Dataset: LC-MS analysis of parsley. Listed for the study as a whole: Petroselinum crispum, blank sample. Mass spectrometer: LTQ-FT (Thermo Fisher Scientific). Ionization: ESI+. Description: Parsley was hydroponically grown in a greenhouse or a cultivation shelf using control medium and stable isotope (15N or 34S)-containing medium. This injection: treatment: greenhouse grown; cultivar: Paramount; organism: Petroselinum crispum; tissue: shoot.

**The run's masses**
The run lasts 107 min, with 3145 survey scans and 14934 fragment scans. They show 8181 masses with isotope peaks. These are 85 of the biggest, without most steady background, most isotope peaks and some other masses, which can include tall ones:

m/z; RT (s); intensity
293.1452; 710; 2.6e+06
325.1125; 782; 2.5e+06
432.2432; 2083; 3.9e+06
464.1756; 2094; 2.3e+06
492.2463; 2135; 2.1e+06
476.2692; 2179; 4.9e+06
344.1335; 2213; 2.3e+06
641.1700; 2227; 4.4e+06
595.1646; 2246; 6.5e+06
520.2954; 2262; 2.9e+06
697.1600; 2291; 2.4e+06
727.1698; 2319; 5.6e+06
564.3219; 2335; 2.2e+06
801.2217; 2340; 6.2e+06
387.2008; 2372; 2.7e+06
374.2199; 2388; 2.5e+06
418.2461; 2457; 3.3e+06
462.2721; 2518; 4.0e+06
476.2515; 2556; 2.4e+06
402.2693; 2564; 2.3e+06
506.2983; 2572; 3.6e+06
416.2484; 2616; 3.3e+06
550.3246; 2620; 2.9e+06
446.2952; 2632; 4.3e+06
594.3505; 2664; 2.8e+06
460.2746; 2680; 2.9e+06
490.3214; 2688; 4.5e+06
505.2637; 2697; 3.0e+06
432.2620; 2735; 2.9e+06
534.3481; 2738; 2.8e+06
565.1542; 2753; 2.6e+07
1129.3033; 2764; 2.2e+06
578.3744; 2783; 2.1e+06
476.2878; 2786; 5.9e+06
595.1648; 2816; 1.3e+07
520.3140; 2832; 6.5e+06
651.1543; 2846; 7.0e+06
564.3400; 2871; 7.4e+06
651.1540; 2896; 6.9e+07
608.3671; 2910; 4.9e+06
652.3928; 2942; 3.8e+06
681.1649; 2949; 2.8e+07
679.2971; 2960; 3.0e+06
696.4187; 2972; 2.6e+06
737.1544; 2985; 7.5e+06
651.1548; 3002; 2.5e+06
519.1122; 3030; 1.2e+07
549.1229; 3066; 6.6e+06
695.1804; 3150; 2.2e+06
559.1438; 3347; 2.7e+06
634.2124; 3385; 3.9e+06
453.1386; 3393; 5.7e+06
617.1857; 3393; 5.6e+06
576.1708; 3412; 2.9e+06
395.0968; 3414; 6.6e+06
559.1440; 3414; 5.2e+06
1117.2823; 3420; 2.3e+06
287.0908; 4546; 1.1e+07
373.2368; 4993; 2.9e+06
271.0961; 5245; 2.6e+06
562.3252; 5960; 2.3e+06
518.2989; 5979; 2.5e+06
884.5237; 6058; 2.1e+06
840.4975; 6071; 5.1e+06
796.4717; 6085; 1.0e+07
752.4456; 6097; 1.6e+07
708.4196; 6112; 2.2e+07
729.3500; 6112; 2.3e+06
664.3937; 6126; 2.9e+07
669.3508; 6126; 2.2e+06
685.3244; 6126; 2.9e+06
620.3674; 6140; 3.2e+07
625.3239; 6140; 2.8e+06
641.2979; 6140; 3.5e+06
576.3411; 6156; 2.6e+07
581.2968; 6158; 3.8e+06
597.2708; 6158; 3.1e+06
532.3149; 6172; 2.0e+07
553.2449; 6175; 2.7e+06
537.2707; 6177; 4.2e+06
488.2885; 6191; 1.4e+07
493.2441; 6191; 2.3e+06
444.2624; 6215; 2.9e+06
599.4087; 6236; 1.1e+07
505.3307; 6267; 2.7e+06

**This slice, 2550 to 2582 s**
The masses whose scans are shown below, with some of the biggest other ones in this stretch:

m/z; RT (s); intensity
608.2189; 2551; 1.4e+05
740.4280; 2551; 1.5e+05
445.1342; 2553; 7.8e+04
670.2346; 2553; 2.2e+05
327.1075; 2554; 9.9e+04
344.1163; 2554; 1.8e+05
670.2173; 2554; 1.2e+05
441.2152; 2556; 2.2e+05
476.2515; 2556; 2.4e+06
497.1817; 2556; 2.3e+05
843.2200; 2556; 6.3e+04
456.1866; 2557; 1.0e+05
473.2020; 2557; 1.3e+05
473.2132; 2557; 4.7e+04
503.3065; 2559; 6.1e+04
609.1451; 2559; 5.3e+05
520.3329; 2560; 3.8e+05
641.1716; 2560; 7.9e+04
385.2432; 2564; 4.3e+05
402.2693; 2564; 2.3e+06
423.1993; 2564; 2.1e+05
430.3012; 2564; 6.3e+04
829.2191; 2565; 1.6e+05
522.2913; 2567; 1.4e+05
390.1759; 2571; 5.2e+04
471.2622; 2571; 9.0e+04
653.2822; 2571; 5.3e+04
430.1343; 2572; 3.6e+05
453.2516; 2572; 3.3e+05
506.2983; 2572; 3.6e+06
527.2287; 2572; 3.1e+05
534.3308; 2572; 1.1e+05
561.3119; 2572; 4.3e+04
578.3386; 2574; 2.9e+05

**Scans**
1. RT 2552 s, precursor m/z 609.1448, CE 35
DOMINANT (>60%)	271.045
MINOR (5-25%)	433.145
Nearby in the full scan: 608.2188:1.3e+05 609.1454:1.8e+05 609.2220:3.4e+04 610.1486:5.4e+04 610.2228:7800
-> Ion formula probably C27H29O16+. This scan alone may not settle the call. Confidence 0.74.
Annotated peaks:
m/z 271.045 C11H11O8+

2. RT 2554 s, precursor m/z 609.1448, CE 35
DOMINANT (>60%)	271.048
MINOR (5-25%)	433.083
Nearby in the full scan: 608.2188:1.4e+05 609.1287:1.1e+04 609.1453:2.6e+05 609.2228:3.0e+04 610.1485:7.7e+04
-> Ion formula probably C27H29O16+. This scan alone may not settle the call. Much of the strong signal is not assigned to this ion.

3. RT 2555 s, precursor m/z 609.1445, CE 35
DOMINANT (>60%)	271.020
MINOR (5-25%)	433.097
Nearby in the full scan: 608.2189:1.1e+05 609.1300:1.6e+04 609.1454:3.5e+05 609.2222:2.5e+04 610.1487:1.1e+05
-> Ion formula probably C27H29O16+. This scan alone may not settle the call. Much of the strong signal is not assigned to this ion.

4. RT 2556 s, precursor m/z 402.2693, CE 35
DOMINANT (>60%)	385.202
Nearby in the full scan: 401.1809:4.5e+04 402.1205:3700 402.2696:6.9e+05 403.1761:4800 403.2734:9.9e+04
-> Ion formula C17H40NO9+; adduct and structure open. This scan alone may not settle the call. Much of the strong signal is not assigned to this ion.

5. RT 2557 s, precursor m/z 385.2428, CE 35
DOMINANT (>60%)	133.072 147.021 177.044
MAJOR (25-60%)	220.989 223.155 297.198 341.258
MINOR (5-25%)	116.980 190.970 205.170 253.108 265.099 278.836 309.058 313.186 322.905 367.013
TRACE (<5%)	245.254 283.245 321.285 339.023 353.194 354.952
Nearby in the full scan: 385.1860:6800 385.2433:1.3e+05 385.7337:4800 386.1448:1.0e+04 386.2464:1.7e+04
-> Ion formula C17H37O9+; adduct and structure open. This ion alone may not settle the call. Much of the strong signal is not assigned to this ion.

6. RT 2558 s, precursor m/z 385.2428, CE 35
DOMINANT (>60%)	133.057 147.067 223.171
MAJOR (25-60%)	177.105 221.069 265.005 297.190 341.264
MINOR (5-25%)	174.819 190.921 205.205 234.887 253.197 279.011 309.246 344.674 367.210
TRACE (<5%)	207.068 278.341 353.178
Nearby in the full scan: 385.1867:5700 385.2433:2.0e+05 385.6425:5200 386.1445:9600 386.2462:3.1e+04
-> Ion formula C17H37O9+; adduct and structure open. This ion alone may not settle the call. Much of the strong signal is not assigned to this ion.

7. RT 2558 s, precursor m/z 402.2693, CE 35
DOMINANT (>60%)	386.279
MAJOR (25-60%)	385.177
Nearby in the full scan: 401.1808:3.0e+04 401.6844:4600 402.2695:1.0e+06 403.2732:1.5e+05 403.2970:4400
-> Ion formula C17H40NO9+; adduct and structure open. This scan alone may not settle the call. Much of the strong signal is not assigned to this ion.

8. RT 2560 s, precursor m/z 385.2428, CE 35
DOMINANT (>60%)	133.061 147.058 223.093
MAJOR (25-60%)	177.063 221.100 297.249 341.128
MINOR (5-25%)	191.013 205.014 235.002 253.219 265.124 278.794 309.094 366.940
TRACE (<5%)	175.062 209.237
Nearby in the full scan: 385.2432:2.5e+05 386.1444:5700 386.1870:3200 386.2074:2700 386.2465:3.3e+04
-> Ion formula C17H37O9+; adduct and structure open. This ion alone may not settle the call. Much of the strong signal is not assigned to this ion.

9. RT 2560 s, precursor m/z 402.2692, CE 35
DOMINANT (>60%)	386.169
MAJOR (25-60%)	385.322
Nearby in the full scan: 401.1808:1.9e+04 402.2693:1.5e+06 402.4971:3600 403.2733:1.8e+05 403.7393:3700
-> Ion formula C17H40NO9+; adduct and structure open. This scan alone may not settle the call. Much of the strong signal is not assigned to this ion.

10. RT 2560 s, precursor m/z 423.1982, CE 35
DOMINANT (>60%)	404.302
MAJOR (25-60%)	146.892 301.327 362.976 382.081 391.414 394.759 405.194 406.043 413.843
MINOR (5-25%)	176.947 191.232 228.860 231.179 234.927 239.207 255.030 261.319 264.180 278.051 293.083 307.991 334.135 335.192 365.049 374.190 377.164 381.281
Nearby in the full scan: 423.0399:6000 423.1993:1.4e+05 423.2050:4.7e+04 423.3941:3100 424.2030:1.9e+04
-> Ion formula C17H36KO9+; adduct and structure open. This ion alone may not settle the call. Much of the strong signal is not assigned to this ion.

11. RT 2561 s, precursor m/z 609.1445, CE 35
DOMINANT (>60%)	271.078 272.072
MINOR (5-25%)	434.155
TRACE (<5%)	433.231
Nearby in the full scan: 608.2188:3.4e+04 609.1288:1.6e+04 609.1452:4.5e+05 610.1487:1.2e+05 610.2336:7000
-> Ion formula probably C27H29O16+. This scan alone may not settle the call.

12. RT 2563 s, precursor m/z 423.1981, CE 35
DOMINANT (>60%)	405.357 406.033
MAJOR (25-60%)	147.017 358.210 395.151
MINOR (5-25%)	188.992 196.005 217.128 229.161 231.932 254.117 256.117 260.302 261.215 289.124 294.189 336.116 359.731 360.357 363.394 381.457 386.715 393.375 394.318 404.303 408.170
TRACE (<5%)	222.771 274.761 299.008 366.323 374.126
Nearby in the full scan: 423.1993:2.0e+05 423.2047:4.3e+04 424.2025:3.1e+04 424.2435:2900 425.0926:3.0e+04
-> Ion formula C17H36KO9+; adduct and structure open. This ion alone may not settle the call. Much of the strong signal is not assigned to this ion.

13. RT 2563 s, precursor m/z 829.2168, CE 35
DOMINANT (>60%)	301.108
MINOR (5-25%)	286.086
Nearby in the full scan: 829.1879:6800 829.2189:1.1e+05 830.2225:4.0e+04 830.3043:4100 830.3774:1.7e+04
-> Ion formula probably C39H41O20+. This scan alone may not settle the call. Confidence 0.69.
Possible structures for C39H40O20 [M+H]+ (probability):
0.17 COc1cc(-c2cc(=O)c3c(O)cc(OC4OC(CO)C(O)C(O)C4OC4OC(COC(C)=O)C(O)C(O)C4OC(=O)C=Cc4ccc(O)c(O)c4)cc3o2)ccc1O
0.83 none of these
Annotated peaks:
m/z 301.108 C17H17O5+

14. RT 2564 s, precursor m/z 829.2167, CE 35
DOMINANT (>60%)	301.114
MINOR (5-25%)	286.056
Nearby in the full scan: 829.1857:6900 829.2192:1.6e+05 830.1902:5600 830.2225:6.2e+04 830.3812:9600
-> Ion formula probably C39H41O20+. This scan alone may not settle the call. Confidence 0.69.
Possible structures for C39H40O20 [M+H]+ (probability):
0.17 COc1cc(-c2cc(=O)c3c(O)cc(OC4OC(CO)C(O)C(O)C4OC4OC(COC(C)=O)C(O)C(O)C4OC(=O)C=Cc4ccc(O)c(O)c4)cc3o2)ccc1O
0.83 none of these
Annotated peaks:
m/z 301.114 C10H21O10+

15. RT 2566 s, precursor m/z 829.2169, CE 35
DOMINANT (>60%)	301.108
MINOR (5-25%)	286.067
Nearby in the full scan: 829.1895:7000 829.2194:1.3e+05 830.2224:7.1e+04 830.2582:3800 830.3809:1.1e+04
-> Ion formula probably C39H41O20+. This scan alone may not settle the call. Confidence 0.69.
Possible structures for C39H40O20 [M+H]+ (probability):
0.17 COc1cc(-c2cc(=O)c3c(O)cc(OC4OC(CO)C(O)C(O)C4OC4OC(COC(C)=O)C(O)C(O)C4OC(=O)C=Cc4ccc(O)c(O)c4)cc3o2)ccc1O
0.83 none of these
Annotated peaks:
m/z 301.108 C17H17O5+

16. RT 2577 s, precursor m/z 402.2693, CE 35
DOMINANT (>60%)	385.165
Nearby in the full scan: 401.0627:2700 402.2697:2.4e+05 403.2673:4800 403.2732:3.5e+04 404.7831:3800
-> This mass peaks at the same time as that of scan 10, and the two masses fit one molecule, C17H36O9, as [M+K]+ there and [M+NH4]+ here. That would make the ion C17H40NO9+.

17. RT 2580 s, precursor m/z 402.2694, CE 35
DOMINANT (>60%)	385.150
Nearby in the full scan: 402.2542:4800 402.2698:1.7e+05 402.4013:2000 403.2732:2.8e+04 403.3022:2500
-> This mass peaks at the same time as that of scan 10, and the two masses fit one molecule, C17H36O9, as [M+K]+ there and [M+NH4]+ here. That would make the ion C17H40NO9+.

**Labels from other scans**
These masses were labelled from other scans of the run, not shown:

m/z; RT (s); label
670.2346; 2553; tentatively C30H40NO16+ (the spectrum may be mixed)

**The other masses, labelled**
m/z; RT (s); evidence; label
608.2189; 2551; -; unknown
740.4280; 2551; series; likely an ethoxylated polymer, in a series 44.026 Da apart in neutral mass
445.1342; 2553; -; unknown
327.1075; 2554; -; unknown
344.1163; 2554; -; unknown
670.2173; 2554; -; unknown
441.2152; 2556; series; likely an ethoxylated polymer, in a series 44.026 Da apart in neutral mass
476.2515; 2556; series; likely an ethoxylated polymer, in a series 44.026 Da apart in neutral mass
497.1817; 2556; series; likely an ethoxylated polymer, in a series 44.026 Da apart in neutral mass
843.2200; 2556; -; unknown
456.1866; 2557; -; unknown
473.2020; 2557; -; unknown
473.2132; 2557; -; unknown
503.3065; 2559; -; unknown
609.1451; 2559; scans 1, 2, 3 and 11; tentatively C27H29O16+
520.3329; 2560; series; likely an ethoxylated polymer, in a series 44.026 Da apart in neutral mass
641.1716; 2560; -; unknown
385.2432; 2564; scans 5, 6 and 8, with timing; probably [M+H]+ of the molecule that gives 423.1993 (C17H36O9), in a PEG-type series, so probably a contaminant
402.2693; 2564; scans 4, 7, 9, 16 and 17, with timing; probably [M+NH4]+ of the molecule that gives 423.1993 (C17H36O9), in a PEG-type series, so probably a contaminant
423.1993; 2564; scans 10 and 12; probably C17H36KO9+ (the spectrum may be mixed), which with 385.2432 and 402.2693 fits [M+K]+ of C17H36O9, in a PEG-type series, so probably a contaminant
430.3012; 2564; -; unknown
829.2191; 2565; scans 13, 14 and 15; tentatively C39H41O20+
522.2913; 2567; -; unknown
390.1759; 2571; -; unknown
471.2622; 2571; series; likely an ethoxylated polymer, in a series 44.026 Da apart in neutral mass
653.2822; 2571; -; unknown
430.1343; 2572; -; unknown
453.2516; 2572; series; likely an ethoxylated polymer, in a series 44.026 Da apart in neutral mass
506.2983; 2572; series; likely an ethoxylated polymer, in a series 44.026 Da apart in neutral mass
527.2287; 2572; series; likely an ethoxylated polymer, in a series 44.026 Da apart in neutral mass
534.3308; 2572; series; likely an ethoxylated polymer, in a series 44.026 Da apart in neutral mass
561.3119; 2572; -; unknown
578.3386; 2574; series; likely an ethoxylated polymer, in a series 44.026 Da apart in neutral mass

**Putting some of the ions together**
- At 2564 s, 3 masses probably come from one molecule, C17H36O9, in a PEG-type series, so probably a contaminant: 423.1993 [M+K]+, 385.2432 [M+H]+ and 402.2693 [M+NH4]+.